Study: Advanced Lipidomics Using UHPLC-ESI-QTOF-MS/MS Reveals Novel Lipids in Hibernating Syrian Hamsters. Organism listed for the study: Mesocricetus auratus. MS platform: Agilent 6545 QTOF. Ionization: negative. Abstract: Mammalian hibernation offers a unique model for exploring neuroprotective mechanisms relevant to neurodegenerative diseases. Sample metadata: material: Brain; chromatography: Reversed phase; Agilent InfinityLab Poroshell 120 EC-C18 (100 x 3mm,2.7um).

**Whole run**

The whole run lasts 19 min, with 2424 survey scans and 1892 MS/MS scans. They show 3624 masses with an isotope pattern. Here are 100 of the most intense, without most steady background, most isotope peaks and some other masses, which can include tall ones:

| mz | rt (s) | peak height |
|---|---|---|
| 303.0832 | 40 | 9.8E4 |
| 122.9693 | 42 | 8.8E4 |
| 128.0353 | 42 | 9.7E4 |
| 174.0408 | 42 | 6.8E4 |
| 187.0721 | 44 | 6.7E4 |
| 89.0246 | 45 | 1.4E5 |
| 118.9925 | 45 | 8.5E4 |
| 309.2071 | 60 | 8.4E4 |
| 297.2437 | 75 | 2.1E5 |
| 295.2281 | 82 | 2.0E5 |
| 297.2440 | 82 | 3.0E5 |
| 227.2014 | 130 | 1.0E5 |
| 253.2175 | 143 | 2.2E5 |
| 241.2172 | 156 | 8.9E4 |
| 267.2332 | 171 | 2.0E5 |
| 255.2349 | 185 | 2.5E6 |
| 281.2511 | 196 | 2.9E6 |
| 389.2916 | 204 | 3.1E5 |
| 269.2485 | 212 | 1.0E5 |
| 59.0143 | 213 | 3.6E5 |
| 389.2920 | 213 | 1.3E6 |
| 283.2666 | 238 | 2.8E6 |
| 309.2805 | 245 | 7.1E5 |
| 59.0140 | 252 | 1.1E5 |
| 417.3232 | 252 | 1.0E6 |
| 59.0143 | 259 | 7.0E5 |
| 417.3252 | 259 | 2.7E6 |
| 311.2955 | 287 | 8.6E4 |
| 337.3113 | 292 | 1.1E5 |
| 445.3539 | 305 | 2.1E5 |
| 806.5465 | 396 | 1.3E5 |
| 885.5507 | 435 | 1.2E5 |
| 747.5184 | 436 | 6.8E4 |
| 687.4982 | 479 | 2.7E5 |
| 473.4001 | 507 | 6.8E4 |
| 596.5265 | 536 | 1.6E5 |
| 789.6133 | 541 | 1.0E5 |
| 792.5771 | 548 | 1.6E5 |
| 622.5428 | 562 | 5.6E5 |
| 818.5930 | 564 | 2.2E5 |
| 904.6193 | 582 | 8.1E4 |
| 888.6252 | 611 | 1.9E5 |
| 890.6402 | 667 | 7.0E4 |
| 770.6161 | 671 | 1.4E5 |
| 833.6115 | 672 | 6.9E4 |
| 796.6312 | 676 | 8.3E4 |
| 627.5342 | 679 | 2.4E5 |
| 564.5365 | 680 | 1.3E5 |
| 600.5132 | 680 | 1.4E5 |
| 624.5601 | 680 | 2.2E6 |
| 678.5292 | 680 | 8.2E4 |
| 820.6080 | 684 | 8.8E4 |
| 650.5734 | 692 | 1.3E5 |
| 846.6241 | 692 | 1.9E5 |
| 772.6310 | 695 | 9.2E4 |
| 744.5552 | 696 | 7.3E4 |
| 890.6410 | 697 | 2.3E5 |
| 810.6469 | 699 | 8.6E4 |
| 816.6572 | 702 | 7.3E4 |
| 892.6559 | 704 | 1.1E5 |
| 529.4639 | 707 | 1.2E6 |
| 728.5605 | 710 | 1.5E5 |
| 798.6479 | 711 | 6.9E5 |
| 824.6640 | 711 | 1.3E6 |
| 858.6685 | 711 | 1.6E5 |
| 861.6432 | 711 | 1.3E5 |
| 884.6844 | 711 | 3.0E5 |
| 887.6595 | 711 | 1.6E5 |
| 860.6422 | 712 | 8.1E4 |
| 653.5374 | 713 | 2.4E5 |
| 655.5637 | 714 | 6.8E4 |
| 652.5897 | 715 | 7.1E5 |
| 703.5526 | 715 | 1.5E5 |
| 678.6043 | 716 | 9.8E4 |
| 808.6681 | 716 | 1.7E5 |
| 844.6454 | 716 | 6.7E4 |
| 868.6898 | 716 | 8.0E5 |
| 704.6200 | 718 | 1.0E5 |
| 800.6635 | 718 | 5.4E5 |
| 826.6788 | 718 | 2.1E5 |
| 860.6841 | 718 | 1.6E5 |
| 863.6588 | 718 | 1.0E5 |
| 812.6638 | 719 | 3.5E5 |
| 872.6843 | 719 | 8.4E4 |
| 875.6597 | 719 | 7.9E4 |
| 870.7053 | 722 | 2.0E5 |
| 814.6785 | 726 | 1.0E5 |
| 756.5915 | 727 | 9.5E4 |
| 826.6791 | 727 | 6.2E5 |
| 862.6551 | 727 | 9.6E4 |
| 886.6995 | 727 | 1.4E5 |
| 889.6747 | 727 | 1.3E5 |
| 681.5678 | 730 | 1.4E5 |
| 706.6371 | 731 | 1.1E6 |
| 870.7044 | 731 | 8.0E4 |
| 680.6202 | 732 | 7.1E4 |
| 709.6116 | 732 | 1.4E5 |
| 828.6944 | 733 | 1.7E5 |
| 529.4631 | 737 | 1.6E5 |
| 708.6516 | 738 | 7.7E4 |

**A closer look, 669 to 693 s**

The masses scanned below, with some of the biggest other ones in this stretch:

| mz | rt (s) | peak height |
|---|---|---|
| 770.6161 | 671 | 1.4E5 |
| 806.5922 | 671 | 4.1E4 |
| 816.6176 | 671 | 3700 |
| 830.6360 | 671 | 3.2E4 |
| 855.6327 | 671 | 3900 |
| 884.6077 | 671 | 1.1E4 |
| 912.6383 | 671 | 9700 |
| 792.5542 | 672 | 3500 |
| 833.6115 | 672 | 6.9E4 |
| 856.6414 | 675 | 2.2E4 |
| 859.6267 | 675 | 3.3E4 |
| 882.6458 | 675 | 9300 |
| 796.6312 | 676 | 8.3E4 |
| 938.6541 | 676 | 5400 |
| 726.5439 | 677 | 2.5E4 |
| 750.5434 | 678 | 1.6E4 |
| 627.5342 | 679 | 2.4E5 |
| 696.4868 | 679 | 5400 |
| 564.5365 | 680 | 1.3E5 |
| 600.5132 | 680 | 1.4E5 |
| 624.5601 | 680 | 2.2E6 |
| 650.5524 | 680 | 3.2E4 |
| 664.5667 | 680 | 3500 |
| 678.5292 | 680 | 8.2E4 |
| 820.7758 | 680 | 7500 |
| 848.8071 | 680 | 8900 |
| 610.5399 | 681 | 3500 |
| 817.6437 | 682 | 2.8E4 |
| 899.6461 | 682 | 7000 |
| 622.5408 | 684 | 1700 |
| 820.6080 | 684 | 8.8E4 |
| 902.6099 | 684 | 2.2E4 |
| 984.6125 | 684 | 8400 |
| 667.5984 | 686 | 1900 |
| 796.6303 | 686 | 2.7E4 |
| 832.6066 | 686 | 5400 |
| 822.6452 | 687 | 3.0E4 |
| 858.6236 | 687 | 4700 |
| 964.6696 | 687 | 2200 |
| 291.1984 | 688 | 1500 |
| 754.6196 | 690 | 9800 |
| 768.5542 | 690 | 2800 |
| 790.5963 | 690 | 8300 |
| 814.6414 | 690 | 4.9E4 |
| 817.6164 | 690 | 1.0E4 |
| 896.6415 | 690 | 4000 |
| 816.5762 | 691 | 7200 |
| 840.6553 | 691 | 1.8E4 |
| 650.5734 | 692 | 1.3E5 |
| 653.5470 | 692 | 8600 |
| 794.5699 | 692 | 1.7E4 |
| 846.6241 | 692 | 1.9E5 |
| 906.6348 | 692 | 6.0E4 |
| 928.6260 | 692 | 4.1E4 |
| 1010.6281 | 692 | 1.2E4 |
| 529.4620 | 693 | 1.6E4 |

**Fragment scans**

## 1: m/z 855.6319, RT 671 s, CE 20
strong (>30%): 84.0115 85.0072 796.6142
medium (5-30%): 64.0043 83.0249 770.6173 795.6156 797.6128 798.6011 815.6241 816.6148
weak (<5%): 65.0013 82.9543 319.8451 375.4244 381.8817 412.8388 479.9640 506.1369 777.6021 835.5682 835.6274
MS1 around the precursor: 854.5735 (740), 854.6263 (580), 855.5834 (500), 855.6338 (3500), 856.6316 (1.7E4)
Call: Neutral losses: C2H4O2 to 795.6156.

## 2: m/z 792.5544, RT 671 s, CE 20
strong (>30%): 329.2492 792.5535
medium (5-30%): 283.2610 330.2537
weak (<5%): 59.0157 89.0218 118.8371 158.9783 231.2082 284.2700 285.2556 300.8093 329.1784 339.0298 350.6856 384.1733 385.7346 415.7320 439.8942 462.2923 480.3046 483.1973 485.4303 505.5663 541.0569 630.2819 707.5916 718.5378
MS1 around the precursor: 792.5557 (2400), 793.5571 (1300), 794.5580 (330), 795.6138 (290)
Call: Likely the lipid PE 40:5 (C45H80NO8P, [M-H]-). (p = 0.74).
Peak formulas, by exact mass: m/z 283.2610 C18H35O2- | m/z 285.2556 C21H33- | m/z 329.2492 C22H33O2- | m/z 480.3046 C23H47NO7P- | m/z 505.5663 C36H73- | m/z 792.5535 C45H79NO8P- (precursor)

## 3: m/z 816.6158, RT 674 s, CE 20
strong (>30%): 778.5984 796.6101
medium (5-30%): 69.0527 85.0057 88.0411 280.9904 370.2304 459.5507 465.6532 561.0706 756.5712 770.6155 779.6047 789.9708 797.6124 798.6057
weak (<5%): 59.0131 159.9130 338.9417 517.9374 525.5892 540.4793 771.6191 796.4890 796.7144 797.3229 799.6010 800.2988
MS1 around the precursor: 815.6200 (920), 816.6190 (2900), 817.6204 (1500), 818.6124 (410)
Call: Neutral losses: H2O to 798.6057, HF to 796.6101.

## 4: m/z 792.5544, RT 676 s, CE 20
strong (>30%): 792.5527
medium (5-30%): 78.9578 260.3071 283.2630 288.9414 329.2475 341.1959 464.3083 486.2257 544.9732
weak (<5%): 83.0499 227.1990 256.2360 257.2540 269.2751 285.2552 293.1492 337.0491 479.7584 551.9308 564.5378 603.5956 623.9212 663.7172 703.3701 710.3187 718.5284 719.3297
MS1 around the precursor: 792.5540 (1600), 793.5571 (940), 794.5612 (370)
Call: A weak lead: PE 40:5, C45H80NO8P, [M-H]-. (p = 0.57).
Peak formulas, by exact mass: m/z 78.9578 O3P- | m/z 83.0499 C5H7O- | m/z 227.1990 C14H27O2- | m/z 283.2630 C18H35O2- | m/z 285.2552 C21H33- | m/z 329.2475 C22H33O2- | m/z 486.2257 C23H37NO8P- | m/z 564.5378 C36H70NO3- | m/z 792.5527 C45H79NO8P- (precursor)

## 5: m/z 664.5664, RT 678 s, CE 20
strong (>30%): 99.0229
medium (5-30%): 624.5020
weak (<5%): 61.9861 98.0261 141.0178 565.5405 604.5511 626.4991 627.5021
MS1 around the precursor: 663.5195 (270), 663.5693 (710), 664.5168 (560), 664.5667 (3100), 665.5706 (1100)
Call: Candidate ion formulas, none certain: C37H79NO6P-, score 0.65; C44H74NO3-, score 0.23.

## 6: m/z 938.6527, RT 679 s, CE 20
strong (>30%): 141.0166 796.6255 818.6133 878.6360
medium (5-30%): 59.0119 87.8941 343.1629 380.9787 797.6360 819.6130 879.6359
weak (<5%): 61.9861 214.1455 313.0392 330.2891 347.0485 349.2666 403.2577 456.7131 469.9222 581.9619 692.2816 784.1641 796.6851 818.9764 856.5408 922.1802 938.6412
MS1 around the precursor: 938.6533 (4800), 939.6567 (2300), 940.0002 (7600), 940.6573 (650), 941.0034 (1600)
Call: Neutral losses: C2H4O2 to 878.6360.

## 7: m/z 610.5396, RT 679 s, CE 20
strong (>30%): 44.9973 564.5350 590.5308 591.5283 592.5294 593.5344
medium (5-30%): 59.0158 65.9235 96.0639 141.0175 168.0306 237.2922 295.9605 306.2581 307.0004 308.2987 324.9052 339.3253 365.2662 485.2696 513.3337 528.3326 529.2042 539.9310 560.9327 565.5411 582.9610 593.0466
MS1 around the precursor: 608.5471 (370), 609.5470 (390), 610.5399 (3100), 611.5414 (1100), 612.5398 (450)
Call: Ion formula probably C37H72NO5-. (p = 0.57).
Peak formulas, by exact mass: m/z 44.9973 CHO2- | m/z 141.0175 C6H5O4- | m/z 308.2987 C20H38NO- | m/z 339.3253 C22H43O2- | m/z 564.5350 C36H70NO3- loss of CH2O2 | m/z 592.5294 C37H70NO4- loss of H2O

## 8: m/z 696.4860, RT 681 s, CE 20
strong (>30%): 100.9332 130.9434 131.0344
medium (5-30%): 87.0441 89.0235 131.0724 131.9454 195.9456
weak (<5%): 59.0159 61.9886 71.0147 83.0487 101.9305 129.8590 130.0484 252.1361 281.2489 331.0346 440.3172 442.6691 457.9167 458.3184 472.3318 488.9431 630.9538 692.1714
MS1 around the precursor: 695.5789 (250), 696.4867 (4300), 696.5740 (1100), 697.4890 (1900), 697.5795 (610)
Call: No annotation.

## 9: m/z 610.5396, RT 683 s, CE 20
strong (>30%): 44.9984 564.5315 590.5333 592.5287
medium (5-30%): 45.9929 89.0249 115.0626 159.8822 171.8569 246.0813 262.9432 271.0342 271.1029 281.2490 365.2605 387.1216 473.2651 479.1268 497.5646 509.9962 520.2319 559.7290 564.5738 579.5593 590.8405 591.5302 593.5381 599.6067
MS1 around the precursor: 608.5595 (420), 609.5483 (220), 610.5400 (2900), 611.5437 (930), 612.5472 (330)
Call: Neutral losses: H2O to 592.5287, HF to 590.5333, CH2O2 to 564.5315.

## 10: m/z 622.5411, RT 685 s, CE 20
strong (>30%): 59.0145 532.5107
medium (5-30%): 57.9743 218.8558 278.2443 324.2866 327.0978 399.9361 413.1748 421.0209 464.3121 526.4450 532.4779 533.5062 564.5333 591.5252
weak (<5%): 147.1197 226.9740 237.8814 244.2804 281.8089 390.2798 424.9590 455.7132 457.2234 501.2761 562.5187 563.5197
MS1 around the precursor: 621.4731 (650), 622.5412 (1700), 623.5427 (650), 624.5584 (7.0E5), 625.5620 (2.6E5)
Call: Ion formula probably C38H72NO5-. (p = 0.61).
Peak formulas, by exact mass: m/z 59.0145 C2H3O2- | m/z 324.2866 C20H38NO2- | m/z 526.4450 C31H60NO5- loss of C7H12 | m/z 532.4779 C34H62NO3- loss of C4H10O2 | m/z 532.5107 C35H66NO2- loss of C3H6O3 | m/z 562.5187 C36H68NO3- loss of C2H4O2 | m/z 564.5333 C36H70NO3- loss of C2H2O2

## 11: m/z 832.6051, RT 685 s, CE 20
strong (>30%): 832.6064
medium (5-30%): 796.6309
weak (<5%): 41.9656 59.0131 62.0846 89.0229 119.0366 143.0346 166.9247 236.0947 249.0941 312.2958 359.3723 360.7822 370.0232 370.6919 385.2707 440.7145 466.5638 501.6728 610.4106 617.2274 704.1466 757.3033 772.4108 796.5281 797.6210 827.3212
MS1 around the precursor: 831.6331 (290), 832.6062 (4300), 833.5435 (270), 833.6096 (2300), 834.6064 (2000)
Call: Neutral losses: HCl to 796.6309.

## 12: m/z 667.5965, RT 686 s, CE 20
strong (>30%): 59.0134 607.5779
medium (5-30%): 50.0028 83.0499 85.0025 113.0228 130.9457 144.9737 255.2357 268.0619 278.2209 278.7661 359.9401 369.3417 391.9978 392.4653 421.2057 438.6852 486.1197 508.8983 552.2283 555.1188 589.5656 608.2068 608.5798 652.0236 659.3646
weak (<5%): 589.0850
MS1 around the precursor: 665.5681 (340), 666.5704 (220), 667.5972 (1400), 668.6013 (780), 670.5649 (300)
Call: Candidate ion formulas, none certain: C40H79N2O5-, score 0.15. Neutral losses: C2H4O2 to 607.5779.

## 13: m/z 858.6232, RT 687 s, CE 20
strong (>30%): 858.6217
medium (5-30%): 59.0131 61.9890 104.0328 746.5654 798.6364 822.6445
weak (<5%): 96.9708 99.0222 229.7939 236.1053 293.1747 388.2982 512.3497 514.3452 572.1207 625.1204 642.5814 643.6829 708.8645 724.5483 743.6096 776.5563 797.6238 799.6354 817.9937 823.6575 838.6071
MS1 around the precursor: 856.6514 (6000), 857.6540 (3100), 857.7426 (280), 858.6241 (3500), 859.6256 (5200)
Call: Neutral losses: HCl to 822.6445.

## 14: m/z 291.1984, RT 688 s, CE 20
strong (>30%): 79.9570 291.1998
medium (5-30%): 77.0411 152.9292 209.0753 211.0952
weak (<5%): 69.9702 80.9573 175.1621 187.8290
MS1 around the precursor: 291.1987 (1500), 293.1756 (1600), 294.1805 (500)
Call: Candidate ion formulas, none certain: C15H31O3S-, score 0.12.

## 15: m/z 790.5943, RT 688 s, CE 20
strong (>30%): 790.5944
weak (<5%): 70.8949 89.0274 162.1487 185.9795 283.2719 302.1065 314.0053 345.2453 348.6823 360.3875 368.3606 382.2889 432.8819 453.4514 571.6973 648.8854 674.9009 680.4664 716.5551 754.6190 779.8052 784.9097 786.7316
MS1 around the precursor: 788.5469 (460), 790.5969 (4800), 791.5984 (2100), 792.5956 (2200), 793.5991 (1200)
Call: Neutral losses: HCl to 754.6190.

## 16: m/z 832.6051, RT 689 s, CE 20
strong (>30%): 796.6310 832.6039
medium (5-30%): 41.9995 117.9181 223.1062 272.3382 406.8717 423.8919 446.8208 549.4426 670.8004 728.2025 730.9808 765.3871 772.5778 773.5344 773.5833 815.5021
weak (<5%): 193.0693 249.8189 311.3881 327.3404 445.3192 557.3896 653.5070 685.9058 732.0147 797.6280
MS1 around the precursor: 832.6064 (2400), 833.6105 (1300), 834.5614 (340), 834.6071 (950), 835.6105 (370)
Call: Neutral losses: HCl to 796.6310, C3H9N to 773.5344, C2H4O2 to 772.5778.

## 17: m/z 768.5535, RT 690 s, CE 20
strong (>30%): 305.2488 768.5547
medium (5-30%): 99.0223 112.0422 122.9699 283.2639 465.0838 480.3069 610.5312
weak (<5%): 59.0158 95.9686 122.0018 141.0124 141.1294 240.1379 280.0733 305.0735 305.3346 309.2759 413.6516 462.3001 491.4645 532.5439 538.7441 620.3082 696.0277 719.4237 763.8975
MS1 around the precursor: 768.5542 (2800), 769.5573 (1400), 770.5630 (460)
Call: Likely formula C43H80NO8P ([M-H]-, ion C43H79NO8P-). (p = 0.92). Likely class: Glycerophospholipids.
Peak formulas, by exact mass: m/z 122.0018 C2H5NO3P- | m/z 141.1294 C9H17O- | m/z 283.2639 C18H35O2- | m/z 305.2488 C20H33O2- | m/z 309.2759 C20H37O2- | m/z 462.3001 C23H45NO6P- | m/z 480.3069 C23H47NO7P- | m/z 532.5439 C36H70NO- | m/z 610.5312 C37H73NO3P- | m/z 768.5547 C43H79NO8P- (precursor)

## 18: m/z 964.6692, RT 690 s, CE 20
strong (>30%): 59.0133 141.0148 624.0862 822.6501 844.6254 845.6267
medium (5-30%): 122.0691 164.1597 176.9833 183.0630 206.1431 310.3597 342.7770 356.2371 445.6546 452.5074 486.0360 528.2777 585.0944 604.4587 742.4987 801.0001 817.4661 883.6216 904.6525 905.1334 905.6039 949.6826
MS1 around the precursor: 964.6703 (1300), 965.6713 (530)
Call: Neutral losses: C2H4O2 to 904.6525.

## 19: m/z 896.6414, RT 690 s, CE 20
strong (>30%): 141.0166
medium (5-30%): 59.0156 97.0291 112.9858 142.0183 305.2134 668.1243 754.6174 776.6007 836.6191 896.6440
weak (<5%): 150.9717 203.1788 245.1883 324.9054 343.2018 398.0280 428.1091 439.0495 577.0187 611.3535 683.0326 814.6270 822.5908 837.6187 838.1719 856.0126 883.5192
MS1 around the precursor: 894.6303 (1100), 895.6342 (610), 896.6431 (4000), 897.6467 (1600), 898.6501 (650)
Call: Neutral losses: C2H4O2 to 836.6191.

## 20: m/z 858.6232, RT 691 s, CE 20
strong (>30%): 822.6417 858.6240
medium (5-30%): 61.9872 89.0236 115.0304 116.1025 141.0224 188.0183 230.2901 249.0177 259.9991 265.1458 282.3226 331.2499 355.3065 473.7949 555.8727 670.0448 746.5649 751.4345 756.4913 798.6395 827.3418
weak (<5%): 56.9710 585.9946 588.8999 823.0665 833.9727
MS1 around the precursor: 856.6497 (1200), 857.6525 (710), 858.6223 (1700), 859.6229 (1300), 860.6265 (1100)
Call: Neutral losses: HCl to 822.6417.

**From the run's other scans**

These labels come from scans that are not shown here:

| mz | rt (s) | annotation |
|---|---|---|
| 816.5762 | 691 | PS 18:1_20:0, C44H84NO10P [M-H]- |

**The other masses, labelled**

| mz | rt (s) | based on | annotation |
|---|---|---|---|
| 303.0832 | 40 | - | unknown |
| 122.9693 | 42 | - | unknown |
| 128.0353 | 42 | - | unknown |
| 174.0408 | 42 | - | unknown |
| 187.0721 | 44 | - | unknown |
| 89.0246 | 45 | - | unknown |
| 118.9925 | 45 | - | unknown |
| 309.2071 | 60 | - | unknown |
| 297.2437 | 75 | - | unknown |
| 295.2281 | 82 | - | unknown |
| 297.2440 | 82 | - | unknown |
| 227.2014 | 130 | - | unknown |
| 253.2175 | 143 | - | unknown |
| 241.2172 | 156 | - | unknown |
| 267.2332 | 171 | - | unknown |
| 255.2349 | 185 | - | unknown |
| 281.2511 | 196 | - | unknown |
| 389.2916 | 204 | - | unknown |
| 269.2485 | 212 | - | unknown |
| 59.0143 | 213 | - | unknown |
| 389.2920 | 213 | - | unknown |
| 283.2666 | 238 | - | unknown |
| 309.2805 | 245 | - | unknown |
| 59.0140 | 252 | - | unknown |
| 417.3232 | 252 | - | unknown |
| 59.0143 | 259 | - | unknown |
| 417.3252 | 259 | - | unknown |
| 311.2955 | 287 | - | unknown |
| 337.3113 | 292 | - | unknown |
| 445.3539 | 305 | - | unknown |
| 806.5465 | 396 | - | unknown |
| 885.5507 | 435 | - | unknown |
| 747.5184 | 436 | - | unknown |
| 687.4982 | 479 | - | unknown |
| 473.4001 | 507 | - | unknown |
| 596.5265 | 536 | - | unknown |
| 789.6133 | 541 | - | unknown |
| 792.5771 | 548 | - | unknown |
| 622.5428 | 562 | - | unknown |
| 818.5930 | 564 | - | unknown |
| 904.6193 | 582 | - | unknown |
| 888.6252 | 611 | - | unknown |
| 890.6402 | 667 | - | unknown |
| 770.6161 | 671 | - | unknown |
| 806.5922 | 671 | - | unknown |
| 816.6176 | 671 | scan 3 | unknown |
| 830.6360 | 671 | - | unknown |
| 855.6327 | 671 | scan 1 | unknown |
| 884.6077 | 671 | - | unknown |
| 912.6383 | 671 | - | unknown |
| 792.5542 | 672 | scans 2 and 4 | likely PE 40:5, C45H80NO8P [M-H]- |
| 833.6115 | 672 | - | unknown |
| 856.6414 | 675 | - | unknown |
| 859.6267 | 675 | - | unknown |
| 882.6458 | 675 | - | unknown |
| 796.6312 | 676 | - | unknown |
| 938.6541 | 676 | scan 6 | unknown |
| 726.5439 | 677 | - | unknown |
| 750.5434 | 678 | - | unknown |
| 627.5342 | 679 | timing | probably [M+NO3]- of the molecule that gives 610.5399 (tentatively C36H71NO3) |
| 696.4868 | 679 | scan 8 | unknown |
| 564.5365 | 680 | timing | probably [M-H]- of the molecule that gives 610.5399 (tentatively C36H71NO3) |
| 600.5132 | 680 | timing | probably [M+Cl]- of the molecule that gives 610.5399 (tentatively C36H71NO3) |
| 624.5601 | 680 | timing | probably [M+CH3COO]- of the molecule that gives 610.5399 (tentatively C36H71NO3) |
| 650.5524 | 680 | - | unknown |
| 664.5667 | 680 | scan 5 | unknown |
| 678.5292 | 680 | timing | probably [M+HCOO+HCOONa]- of the molecule that gives 610.5399 (tentatively C36H71NO3) |
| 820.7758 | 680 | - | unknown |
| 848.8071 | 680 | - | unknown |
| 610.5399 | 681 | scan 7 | tentatively C37H72NO5-, which with 564.5365, 624.5601, 600.5132, 627.5342 and 678.5292 fits [M+HCOO]- of C36H71NO3 |
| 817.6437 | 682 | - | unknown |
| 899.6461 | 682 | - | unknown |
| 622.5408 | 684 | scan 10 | tentatively C38H72NO5- |
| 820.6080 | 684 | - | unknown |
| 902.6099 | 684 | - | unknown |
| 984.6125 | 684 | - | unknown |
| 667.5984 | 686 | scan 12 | unknown |
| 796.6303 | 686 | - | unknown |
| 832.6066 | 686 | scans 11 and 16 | unknown |
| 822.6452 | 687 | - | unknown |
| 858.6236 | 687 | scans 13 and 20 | unknown |
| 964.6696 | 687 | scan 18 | unknown |
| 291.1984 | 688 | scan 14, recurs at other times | unknown (perhaps background, or a peak's tail) |
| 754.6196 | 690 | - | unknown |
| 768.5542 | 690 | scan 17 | probably C43H80NO8P [M-H]- |
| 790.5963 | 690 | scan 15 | unknown |
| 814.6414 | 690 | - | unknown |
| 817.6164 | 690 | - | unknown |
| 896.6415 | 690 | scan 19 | unknown |
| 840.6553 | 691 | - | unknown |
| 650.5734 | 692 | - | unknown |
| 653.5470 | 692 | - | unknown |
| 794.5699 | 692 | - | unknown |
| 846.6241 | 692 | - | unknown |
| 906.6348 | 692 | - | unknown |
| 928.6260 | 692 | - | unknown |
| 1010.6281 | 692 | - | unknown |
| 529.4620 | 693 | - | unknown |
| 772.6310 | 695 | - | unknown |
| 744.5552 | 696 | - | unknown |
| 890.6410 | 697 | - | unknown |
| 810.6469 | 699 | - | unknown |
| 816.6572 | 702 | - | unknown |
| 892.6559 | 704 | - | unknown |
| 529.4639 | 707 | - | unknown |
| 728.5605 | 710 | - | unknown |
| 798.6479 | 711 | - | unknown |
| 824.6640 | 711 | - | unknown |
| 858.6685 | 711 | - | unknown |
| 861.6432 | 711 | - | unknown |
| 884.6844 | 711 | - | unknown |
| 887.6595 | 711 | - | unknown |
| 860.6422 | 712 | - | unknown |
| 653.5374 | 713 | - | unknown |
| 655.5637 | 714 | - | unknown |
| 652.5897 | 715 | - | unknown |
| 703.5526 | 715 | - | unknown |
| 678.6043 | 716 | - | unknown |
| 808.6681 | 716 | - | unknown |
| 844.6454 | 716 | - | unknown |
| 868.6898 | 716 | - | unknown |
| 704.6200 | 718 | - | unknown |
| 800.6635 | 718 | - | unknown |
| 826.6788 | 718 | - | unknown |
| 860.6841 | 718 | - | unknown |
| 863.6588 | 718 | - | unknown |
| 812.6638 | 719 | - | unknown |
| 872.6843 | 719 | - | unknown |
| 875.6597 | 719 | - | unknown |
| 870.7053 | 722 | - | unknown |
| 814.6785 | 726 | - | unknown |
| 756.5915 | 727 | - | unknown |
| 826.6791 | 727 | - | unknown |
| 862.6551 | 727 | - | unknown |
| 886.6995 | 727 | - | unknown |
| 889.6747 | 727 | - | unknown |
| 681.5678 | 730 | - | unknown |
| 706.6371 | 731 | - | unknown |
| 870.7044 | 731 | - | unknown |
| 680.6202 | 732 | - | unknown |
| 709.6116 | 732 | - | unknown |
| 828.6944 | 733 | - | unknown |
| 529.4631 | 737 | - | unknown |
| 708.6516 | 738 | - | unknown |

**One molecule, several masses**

- At 681 s, 6 masses probably come from one molecule, C36H71NO3: 610.5399 [M+HCOO]-, 564.5365 [M-H]-, 624.5601 [M+CH3COO]-, 600.5132 [M+Cl]-, 627.5342 [M+NO3]- and 678.5292 [M+HCOO+HCOONa]-.